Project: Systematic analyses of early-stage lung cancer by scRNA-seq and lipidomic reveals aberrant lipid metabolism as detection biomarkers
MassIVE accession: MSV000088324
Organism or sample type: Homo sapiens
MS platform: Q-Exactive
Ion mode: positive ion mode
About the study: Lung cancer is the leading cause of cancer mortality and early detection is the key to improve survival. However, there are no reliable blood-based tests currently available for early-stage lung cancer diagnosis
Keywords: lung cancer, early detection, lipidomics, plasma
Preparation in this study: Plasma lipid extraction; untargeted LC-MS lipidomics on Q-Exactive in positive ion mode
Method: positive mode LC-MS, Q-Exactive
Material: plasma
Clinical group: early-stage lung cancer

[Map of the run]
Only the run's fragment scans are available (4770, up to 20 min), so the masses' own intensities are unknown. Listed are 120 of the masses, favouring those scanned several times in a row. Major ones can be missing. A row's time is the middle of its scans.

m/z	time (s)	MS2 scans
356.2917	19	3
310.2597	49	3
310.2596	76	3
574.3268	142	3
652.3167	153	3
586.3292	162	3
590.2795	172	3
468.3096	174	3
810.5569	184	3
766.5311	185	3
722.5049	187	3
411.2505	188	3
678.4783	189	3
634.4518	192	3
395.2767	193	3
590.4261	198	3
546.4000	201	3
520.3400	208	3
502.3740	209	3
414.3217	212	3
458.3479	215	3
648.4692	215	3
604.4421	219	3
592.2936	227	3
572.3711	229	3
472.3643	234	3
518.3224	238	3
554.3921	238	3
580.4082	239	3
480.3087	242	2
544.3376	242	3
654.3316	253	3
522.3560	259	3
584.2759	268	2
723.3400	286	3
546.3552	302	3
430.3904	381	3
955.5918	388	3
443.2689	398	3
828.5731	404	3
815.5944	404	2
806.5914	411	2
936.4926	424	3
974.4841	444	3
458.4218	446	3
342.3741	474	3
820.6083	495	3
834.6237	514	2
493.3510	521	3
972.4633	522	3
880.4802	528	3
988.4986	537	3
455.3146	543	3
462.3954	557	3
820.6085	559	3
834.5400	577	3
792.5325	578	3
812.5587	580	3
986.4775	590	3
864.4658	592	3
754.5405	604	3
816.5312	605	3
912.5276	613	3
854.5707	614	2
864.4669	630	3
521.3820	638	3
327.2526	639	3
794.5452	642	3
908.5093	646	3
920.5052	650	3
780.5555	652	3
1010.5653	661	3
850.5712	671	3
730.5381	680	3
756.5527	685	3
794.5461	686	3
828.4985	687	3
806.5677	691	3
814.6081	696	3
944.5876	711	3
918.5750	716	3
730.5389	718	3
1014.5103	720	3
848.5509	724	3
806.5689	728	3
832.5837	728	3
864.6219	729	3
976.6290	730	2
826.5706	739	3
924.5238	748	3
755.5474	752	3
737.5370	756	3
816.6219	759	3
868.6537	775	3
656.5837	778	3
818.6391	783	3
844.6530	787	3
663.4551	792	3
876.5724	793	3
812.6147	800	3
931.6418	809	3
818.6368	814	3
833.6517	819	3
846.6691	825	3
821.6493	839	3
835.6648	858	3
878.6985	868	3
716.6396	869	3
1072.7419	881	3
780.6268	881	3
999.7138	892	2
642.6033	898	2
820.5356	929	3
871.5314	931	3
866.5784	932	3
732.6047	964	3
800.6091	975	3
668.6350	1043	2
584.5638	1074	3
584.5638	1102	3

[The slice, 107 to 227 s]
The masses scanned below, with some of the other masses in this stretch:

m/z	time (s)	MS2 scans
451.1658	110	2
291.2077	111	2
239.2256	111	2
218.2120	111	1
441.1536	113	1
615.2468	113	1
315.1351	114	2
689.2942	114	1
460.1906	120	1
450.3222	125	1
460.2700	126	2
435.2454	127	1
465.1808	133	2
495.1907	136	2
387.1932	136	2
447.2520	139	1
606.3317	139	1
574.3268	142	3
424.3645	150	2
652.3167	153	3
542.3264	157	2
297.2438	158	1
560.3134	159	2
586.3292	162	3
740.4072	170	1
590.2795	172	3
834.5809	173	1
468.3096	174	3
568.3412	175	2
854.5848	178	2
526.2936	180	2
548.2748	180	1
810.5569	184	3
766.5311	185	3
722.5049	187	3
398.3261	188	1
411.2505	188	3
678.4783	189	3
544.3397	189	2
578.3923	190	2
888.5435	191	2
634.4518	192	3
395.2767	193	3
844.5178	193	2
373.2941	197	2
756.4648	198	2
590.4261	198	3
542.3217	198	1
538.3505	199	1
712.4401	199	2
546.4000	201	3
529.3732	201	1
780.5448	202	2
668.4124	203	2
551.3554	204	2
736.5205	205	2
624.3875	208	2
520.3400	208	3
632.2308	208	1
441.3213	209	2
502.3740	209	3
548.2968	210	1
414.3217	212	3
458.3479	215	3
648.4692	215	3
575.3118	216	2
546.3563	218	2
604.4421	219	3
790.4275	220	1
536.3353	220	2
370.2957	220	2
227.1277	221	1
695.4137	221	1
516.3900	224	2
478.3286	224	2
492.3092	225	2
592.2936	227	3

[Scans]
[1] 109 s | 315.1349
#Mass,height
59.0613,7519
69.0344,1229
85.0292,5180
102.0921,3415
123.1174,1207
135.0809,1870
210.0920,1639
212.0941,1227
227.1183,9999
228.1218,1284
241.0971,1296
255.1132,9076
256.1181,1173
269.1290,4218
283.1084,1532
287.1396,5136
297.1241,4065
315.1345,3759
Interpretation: Ion formula C17H19N2O4+; adduct and structure open.
Peaks: m/z 59.0613 C2H7N2+; m/z 69.0344 C4H5O+; m/z 85.0292 C4H5O2+; m/z 102.0921 C5H12NO+; m/z 123.1174 C9H15+; m/z 135.0809 C9H11O+; m/z 210.0920 C14H12NO+; m/z 212.0941 C10H14NO4+; m/z 227.1183 C14H15N2O+; m/z 241.0971 C14H13N2O2+; m/z 255.1132 C15H15N2O2+; m/z 269.1290 C16H17N2O2+; m/z 283.1084 C16H15N2O3+; m/z 287.1396 C16H19N2O3+; m/z 297.1241 C17H17N2O3+; m/z 315.1345 C17H19N2O4+ (precursor)

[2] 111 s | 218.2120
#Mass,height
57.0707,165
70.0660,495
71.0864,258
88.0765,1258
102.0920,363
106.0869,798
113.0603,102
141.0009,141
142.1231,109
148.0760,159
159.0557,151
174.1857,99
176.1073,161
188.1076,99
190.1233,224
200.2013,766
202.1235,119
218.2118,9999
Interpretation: Ion C12H28NO2+, likely [M+H]+ of C12H27NO2; structure open. Likely class: Organonitrogen compounds.
Chance of each structure for C12H27NO2 [M+H]+: 2-[2-hydroxyethyl(octyl)amino]ethanol, CCCCCCCCN(CCO)CCO 44%; something else 56%
Peaks: m/z 57.0707 C4H9+; m/z 70.0660 C4H8N+; m/z 71.0864 C5H11+; m/z 88.0765 C4H10NO+; m/z 102.0920 C5H12NO+; m/z 106.0869 C4H12NO2+; m/z 174.1857 C10H24NO+; m/z 200.2013 C12H26NO+; m/z 218.2118 C12H28NO2+ (precursor)

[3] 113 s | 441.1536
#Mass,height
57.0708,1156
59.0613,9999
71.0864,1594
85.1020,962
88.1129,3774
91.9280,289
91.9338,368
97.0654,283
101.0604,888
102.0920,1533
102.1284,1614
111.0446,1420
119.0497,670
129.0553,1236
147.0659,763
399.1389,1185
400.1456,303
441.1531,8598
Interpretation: Best ion formula, uncertain: C16H29N2O10S+. The call may need more than this one scan.
Peaks: m/z 57.0708 C4H9+; m/z 59.0613 C2H7N2+; m/z 71.0864 C5H11+; m/z 85.1020 C6H13+; m/z 88.1129 C5H14N+; m/z 101.0604 C5H9O2+; m/z 102.0920 C5H12NO+; m/z 102.1284 C6H16N+; m/z 111.0446 C6H7O2+; m/z 119.0497 C8H7O+; m/z 129.0553 C6H9O3+; m/z 147.0659 C6H11O4+; m/z 441.1531 C16H29N2O10S+ (precursor)

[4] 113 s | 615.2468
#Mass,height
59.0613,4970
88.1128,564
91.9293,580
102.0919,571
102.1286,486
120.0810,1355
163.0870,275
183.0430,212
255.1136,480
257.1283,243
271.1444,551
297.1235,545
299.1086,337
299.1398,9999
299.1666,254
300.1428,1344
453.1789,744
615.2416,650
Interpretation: Best ion formula, uncertain: C33H35N4O8+. A better scan would help confirm this.
Peaks: m/z 59.0613 C2H7N2+; m/z 88.1128 C5H14N+; m/z 102.0919 C5H12NO+; m/z 102.1286 C6H16N+; m/z 120.0810 C8H10N+; m/z 255.1136 C15H15N2O2+; m/z 271.1444 C16H19N2O2+; m/z 299.1398 C17H19N2O3+; m/z 453.1789 C23H25N4O6+; m/z 615.2416 C33H35N4O8+ (precursor)

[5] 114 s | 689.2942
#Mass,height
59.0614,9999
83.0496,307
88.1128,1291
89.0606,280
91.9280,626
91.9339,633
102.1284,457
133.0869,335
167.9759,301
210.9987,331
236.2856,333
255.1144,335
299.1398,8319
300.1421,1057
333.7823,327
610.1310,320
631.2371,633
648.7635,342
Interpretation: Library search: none. No confident formula. By mass alone: 88.1128 C5H14N+, 59.0614 C2H7N2+.

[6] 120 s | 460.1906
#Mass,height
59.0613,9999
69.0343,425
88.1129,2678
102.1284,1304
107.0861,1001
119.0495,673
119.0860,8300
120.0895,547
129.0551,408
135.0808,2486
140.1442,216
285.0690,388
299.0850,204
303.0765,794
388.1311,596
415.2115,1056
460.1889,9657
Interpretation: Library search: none. No confident formula. By mass alone: 107.0861 C8H11+, 102.1284 C6H16N+, 88.1129 C5H14N+, 59.0613 C2H7N2+.

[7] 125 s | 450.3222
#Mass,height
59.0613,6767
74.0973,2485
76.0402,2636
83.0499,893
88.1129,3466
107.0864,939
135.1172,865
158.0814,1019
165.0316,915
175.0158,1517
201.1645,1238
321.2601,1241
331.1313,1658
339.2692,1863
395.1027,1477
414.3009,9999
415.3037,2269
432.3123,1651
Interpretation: Ion C26H44NO5+, likely [M+H]+ of C26H43NO5; structure open. Likely class: Steroids and steroid derivatives.
Chance of each structure for C26H43NO5 [M+H]+: glycodeoxycholic acid, CC(CCC(=O)NCC(=O)O)C1CCC2C3CCC4CC(O)CCC4(C)C3CC(O)C12C 7%; Glycoursodeoxycholic acid, CC(CCC(=O)NCC(=O)O)C1CCC2C3C(O)CC4CC(O)CCC4(C)C3CCC12C 4%; something else 89%
Peaks: m/z 74.0973 C4H12N+; m/z 76.0402 C2H6NO2+; m/z 83.0499 C5H7O+; m/z 88.1129 C5H14N+; m/z 107.0864 C8H11+; m/z 135.1172 C10H15+; m/z 158.0814 C7H12NO3+; m/z 201.1645 C15H21+; m/z 321.2601 C24H33+; m/z 339.2692 C24H35O+; m/z 414.3009 C26H40NO3+; m/z 432.3123 C26H42NO4+

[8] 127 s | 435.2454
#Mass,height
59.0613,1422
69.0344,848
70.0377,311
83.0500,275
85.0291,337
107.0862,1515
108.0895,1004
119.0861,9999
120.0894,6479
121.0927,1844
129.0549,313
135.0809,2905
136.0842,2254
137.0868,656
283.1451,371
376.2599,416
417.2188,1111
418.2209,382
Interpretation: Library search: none. No confident formula. By mass alone: 107.0862 C8H11+, 59.0613 C2H7N2+.

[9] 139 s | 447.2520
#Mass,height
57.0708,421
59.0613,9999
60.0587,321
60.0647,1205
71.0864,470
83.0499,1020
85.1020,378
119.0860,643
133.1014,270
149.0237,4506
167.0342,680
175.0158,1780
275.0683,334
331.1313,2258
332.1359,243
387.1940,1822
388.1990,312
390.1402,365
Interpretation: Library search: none. Ranked ion formulas (unconfirmed): C21H39N2O6S+, score 0.15. By mass alone: 59.0613 C2H7N2+.

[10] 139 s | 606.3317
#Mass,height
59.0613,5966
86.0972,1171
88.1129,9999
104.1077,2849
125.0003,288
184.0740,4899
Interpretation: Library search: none. No confident formula. By mass alone: 104.1077 C5H14NO+, 88.1129 C5H14N+, 86.0972 C5H12N+, 59.0613 C2H7N2+. Possible markers: 104.1077 (choline).

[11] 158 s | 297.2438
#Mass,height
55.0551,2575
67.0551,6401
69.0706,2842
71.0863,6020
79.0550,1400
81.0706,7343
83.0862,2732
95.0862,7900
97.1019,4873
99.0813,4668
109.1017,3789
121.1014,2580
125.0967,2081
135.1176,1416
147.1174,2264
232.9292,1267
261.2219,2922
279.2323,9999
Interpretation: Ion formula C18H33O3+; adduct and structure open.
Peaks: m/z 55.0551 C4H7+; m/z 67.0551 C5H7+; m/z 69.0706 C5H9+; m/z 71.0863 C5H11+; m/z 79.0550 C6H7+; m/z 81.0706 C6H9+; m/z 83.0862 C6H11+; m/z 95.0862 C7H11+; m/z 97.1019 C7H13+; m/z 99.0813 C6H11O+; m/z 109.1017 C8H13+; m/z 121.1014 C9H13+; m/z 125.0967 C8H13O+; m/z 135.1176 C10H15+; m/z 147.1174 C11H15+; m/z 261.2219 C18H29O+; m/z 279.2323 C18H31O2+

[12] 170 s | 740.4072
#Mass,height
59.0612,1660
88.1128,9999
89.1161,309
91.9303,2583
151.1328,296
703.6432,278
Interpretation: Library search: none. No confident formula. By mass alone: 88.1128 C5H14N+, 59.0612 C2H7N2+.

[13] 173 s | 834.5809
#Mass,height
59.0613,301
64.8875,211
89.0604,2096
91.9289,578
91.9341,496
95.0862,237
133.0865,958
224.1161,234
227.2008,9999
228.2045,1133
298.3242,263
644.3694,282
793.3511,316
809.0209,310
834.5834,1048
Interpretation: [M+NH4]+ of C40H80O16; probably CCCCCCCCCCCC(=O)OCCOCCOCCOCCOCCOCCOCCOCCOCCOCCOCCOCCOCCOCCO or a near isomer. Likely class: Fatty Acyls.
Peaks: m/z 89.0604 C4H9O2+; m/z 133.0865 C6H13O3+; m/z 227.2008 C14H27O2+; m/z 834.5834 C40H84NO16+ (precursor)

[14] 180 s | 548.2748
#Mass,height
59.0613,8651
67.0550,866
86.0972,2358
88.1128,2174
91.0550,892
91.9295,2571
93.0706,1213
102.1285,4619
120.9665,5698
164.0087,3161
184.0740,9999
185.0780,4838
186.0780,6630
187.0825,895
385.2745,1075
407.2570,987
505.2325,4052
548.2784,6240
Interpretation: Ion formula C27H44NNaO7P+; adduct and structure open. Likely class: Glycerophospholipids.
Peaks: m/z 67.0550 C5H7+; m/z 86.0972 C5H12N+; m/z 88.1128 C5H14N+; m/z 91.0550 C7H7+; m/z 93.0706 C7H9+; m/z 102.1285 C6H16N+; m/z 164.0087 C2H8NNaO4P+; m/z 186.0780 C8H12NO4+; m/z 407.2570 C25H36NaO3+; m/z 505.2325 C25H39NaO7P+; m/z 548.2784 C27H44NNaO7P+ (precursor)

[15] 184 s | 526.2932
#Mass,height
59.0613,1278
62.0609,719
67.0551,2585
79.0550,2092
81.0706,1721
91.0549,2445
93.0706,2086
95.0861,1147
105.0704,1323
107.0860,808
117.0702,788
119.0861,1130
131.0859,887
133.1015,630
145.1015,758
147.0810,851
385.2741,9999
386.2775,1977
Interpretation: LPE 22:6, C27H44NO7P, [M+H]+; lysophosphatidylethanolamine by its class-specific fragments.
Peaks: m/z 62.0609 C2H8NO+; m/z 67.0551 C5H7+; m/z 79.0550 C6H7+; m/z 81.0706 C6H9+; m/z 91.0549 C7H7+; m/z 93.0706 C7H9+; m/z 95.0861 C7H11+; m/z 105.0704 C8H9+; m/z 107.0860 C8H11+; m/z 117.0702 C9H9+; m/z 119.0861 C9H11+; m/z 131.0859 C10H11+; m/z 133.1015 C10H13+; m/z 145.1015 C11H13+; m/z 147.0810 C10H11O+

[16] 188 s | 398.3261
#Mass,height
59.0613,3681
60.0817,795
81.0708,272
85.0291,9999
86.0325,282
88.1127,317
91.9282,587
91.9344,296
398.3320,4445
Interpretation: Ion formula C23H44NO4+; adduct and structure open. Likely class: Fatty Acyls.
Peaks: m/z 60.0817 C3H10N+; m/z 85.0291 C4H5O2+; m/z 398.3320 C23H44NO4+ (precursor)

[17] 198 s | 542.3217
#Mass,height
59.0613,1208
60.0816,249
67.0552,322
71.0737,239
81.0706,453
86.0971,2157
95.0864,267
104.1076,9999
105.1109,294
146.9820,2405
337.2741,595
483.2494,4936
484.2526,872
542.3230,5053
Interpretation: Ion formula C26H50NNaO7P+; adduct and structure open.
Peaks: m/z 81.0706 C6H9+; m/z 86.0971 C5H12N+; m/z 104.1076 C5H14NO+; m/z 146.9820 C2H5NaO4P+; m/z 483.2494 C23H41NaO7P+; m/z 542.3230 C26H50NNaO7P+ (precursor)

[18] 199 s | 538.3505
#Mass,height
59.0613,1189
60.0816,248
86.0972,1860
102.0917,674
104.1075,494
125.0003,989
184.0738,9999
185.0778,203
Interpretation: Ion C26H53NO8P+, likely [M+H]+ of C26H52NO8P; structure open.
Peaks: m/z 86.0972 C5H12N+; m/z 102.0917 C5H12NO+; m/z 104.1075 C5H14NO+; m/z 125.0003 C2H6O4P+; m/z 184.0738 C5H15NO4P+

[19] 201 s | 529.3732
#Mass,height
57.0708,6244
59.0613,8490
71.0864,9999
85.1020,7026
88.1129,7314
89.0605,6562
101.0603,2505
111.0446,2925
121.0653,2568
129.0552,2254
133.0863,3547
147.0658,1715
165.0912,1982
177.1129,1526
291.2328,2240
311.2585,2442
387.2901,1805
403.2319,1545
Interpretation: [M+H]+ of C29H52O8; best candidate, uncertain: CCCCCCCCCc1ccc(OCCOCCOCCOCCOCCOCCOCCO)cc1.
Chance of each structure for C29H52O8 [M+H]+: CCCCCCCCCc1ccc(OCCOCCOCCOCCOCCOCCOCCO)cc1 66%; something else 34%
Peaks: m/z 57.0708 C4H9+; m/z 71.0864 C5H11+; m/z 85.1020 C6H13+; m/z 101.0603 C5H9O2+; m/z 111.0446 C6H7O2+; m/z 121.0653 C8H9O+; m/z 129.0552 C6H9O3+; m/z 147.0658 C6H11O4+; m/z 165.0912 C10H13O2+; m/z 291.2328 C19H31O2+; m/z 311.2585 C19H35O3+; m/z 403.2319 C20H35O8+

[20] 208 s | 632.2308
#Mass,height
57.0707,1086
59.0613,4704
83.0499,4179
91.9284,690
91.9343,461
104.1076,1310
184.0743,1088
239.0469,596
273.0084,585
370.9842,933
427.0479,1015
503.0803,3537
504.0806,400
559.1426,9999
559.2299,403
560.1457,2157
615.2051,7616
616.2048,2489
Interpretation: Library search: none. No confident formula. Losses from the precursor: NH3 to 615.2051. By mass alone: 104.1076 C5H14NO+, 59.0613 C2H7N2+, 57.0707 C4H9+.

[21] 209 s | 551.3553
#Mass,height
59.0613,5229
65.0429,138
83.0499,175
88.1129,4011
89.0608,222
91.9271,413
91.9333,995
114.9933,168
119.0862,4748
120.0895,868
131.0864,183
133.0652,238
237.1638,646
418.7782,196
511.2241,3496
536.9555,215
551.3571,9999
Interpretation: Appears at about the same time as scan 19, and the two masses fit one molecule, C29H52O8, as [M+H]+ there and [M+Na]+ here. So this ion is probably C29H52NaO8+.

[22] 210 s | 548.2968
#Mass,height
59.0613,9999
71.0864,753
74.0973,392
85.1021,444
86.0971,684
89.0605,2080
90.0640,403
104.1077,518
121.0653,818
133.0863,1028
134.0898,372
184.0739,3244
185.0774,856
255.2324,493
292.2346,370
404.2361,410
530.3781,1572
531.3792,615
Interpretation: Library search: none. No confident formula. By mass alone: 104.1077 C5H14NO+, 89.0605 C4H9O2+, 86.0971 C5H12N+, 71.0864 C5H11+, 59.0613 C2H7N2+. Possible markers: 89.0605 (polyethylene glycol unit).

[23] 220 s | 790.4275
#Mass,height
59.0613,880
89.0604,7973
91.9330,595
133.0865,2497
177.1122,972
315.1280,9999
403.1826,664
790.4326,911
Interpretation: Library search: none. No confident formula. By mass alone: 89.0604 C4H9O2+, 59.0613 C2H7N2+. Possible markers: 89.0604 (polyethylene glycol unit).

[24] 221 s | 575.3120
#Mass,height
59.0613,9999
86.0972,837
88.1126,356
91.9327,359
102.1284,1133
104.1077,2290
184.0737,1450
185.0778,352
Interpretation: Ion formula C30H49NaO7P+; adduct and structure open. Another ion of the same compound would help confirm this. Some main peaks are unassigned, so the spectrum may be mixed.

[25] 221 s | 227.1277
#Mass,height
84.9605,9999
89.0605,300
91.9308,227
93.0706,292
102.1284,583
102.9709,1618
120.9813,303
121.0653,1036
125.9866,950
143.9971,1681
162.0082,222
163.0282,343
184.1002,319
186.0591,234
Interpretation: Best ion formula, uncertain: C12H19O4+. Possibly formed in the source. Some main peaks are unassigned, so the spectrum may be mixed.

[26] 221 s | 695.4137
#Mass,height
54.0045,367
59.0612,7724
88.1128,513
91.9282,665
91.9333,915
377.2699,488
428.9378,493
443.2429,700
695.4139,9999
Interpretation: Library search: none. No confident formula. By mass alone: 88.1128 C5H14N+, 59.0612 C2H7N2+.

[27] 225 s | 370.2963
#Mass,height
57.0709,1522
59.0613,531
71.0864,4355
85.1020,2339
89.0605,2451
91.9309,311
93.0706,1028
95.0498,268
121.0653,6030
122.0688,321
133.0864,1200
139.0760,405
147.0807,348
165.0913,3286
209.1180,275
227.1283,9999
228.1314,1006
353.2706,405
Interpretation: Ion C21H40NO4+, likely [M+NH4]+ of C21H36O4; structure open. A better scan would help confirm this.
Chance of each structure for C21H36O4 [M+NH4]+: CCCCCCC(C)(C)c1ccc(OCCOCCOCCO)cc1 25%; COCCOCCOCCOc1ccc(C(C)(C)CC(C)(C)C)cc1 3%; something else 72%
Peaks: m/z 57.0709 C4H9+; m/z 71.0864 C5H11+; m/z 85.1020 C6H13+; m/z 93.0706 C7H9+; m/z 121.0653 C8H9O+; m/z 139.0760 C8H11O2+; m/z 165.0913 C10H13O2+; m/z 227.1283 C12H19O4+; m/z 353.2706 C21H37O4+

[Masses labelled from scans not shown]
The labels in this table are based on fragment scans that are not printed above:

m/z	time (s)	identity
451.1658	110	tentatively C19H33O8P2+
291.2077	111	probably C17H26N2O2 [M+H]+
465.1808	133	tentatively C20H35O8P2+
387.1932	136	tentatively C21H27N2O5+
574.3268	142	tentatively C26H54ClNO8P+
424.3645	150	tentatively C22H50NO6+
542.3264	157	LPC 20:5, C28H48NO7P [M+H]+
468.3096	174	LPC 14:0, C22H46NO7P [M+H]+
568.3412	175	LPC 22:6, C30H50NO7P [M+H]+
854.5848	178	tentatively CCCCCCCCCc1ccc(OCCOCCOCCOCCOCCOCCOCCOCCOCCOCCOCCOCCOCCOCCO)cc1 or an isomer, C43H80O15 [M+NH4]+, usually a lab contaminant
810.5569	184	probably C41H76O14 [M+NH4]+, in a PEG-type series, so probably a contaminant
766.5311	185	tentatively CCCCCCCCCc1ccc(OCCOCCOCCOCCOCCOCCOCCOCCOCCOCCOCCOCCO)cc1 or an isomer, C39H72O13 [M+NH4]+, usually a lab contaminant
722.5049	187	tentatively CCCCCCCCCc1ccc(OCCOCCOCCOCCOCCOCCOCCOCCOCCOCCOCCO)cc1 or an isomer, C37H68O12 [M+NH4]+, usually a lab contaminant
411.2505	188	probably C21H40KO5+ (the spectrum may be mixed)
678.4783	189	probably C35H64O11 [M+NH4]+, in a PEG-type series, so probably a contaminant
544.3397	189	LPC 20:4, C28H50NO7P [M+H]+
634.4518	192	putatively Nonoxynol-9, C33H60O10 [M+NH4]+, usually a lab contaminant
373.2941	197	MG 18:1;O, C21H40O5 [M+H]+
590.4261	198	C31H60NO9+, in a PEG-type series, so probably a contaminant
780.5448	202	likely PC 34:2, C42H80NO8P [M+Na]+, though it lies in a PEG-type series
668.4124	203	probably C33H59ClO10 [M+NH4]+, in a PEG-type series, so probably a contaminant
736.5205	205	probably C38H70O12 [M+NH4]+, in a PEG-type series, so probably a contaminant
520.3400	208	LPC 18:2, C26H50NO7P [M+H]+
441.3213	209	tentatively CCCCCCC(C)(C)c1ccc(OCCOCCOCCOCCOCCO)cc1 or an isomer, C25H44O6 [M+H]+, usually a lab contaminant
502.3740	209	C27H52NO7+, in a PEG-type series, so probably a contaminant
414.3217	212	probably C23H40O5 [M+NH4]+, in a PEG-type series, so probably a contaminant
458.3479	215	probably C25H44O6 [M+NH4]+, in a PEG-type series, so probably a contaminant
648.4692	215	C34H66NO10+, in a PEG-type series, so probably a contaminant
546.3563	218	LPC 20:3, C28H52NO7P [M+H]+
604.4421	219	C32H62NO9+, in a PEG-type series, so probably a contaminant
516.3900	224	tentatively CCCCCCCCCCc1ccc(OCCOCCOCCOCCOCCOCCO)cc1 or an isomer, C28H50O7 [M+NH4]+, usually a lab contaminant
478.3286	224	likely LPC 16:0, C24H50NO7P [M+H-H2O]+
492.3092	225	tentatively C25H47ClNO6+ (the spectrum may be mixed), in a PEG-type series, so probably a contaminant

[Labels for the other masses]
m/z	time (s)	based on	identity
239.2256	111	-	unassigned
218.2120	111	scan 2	probably C12H27NO2 [M+H]+
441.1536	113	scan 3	tentatively C16H29N2O10S+
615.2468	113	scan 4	tentatively C33H35N4O8+
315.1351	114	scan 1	C17H19N2O4+
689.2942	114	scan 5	unassigned
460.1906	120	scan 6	unassigned
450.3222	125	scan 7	probably C26H43NO5 [M+H]+
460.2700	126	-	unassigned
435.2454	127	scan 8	unassigned
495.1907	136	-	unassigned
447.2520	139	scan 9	unassigned
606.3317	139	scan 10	unassigned
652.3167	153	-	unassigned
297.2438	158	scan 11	C18H33O3+
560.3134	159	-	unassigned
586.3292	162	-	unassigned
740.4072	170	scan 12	unassigned
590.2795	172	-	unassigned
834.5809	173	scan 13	likely CCCCCCCCCCCC(=O)OCCOCCOCCOCCOCCOCCOCCOCCOCCOCCOCCOCCOCCOCCO or an isomer, C40H80O16 [M+NH4]+, usually a lab contaminant
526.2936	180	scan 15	LPE 22:6, C27H44NO7P [M+H]+
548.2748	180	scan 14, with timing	probably [M+Na]+ of the molecule that gives 526.2936 (LPE 22:6)
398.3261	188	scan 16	C23H44NO4+
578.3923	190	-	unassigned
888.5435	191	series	probably a PEG-type polymer or detergent, in a series with steps of C2H4O
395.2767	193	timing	probably [M+Na]+ of the molecule that gives 373.2941 (MG 18:1;O)
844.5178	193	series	probably a PEG-type polymer or detergent, in a series with steps of C2H4O
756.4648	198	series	probably a PEG-type polymer or detergent, in a series with steps of C2H4O
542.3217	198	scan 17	C26H50NNaO7P+
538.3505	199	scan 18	probably C26H52NO8P [M+H]+
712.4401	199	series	probably a PEG-type polymer or detergent, in a series with steps of C2H4O
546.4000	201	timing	probably [M+NH4]+ of the molecule that gives 529.3732 (tentatively CCCCCCCCCc1ccc(OCCOCCOCCOCCOCCOCCOCCO)cc1), usually a lab contaminant
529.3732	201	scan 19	tentatively CCCCCCCCCc1ccc(OCCOCCOCCOCCOCCOCCOCCO)cc1, C29H52O8 [M+H]+, usually a lab contaminant
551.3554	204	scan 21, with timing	probably [M+Na]+ of the molecule that gives 529.3732 (tentatively CCCCCCCCCc1ccc(OCCOCCOCCOCCOCCOCCOCCO)cc1), usually a lab contaminant
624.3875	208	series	probably a PEG-type polymer or detergent, in a series with steps of C2H4O
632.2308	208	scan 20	unassigned
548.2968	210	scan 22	unassigned
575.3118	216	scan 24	probably C30H49NaO7P+ (the spectrum may be mixed)
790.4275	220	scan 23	unassigned
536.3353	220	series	probably a PEG-type polymer or detergent, in a series with steps of C2H4O
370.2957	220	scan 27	probably C21H36O4 [M+NH4]+, in a PEG-type series, so probably a contaminant
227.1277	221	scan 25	tentatively C12H19O4+ (the spectrum may be mixed)
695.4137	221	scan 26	unassigned
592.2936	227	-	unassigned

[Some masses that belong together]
- At 180 s, 2 masses probably come from one molecule, LPE 22:6 (C27H44NO7P): 526.2936 [M+H]+ and 548.2748 [M+Na]+.
- At 197 s, 2 masses probably come from one molecule, MG 18:1;O (C21H40O5): 373.2941 [M+H]+ and 395.2767 [M+Na]+.
- At 201 s, 3 masses probably come from one molecule, tentatively CCCCCCCCCc1ccc(OCCOCCOCCOCCOCCOCCOCCO)cc1 (C29H52O8), usually a lab contaminant: 529.3732 [M+H]+, 551.3554 [M+Na]+ and 546.4000 [M+NH4]+.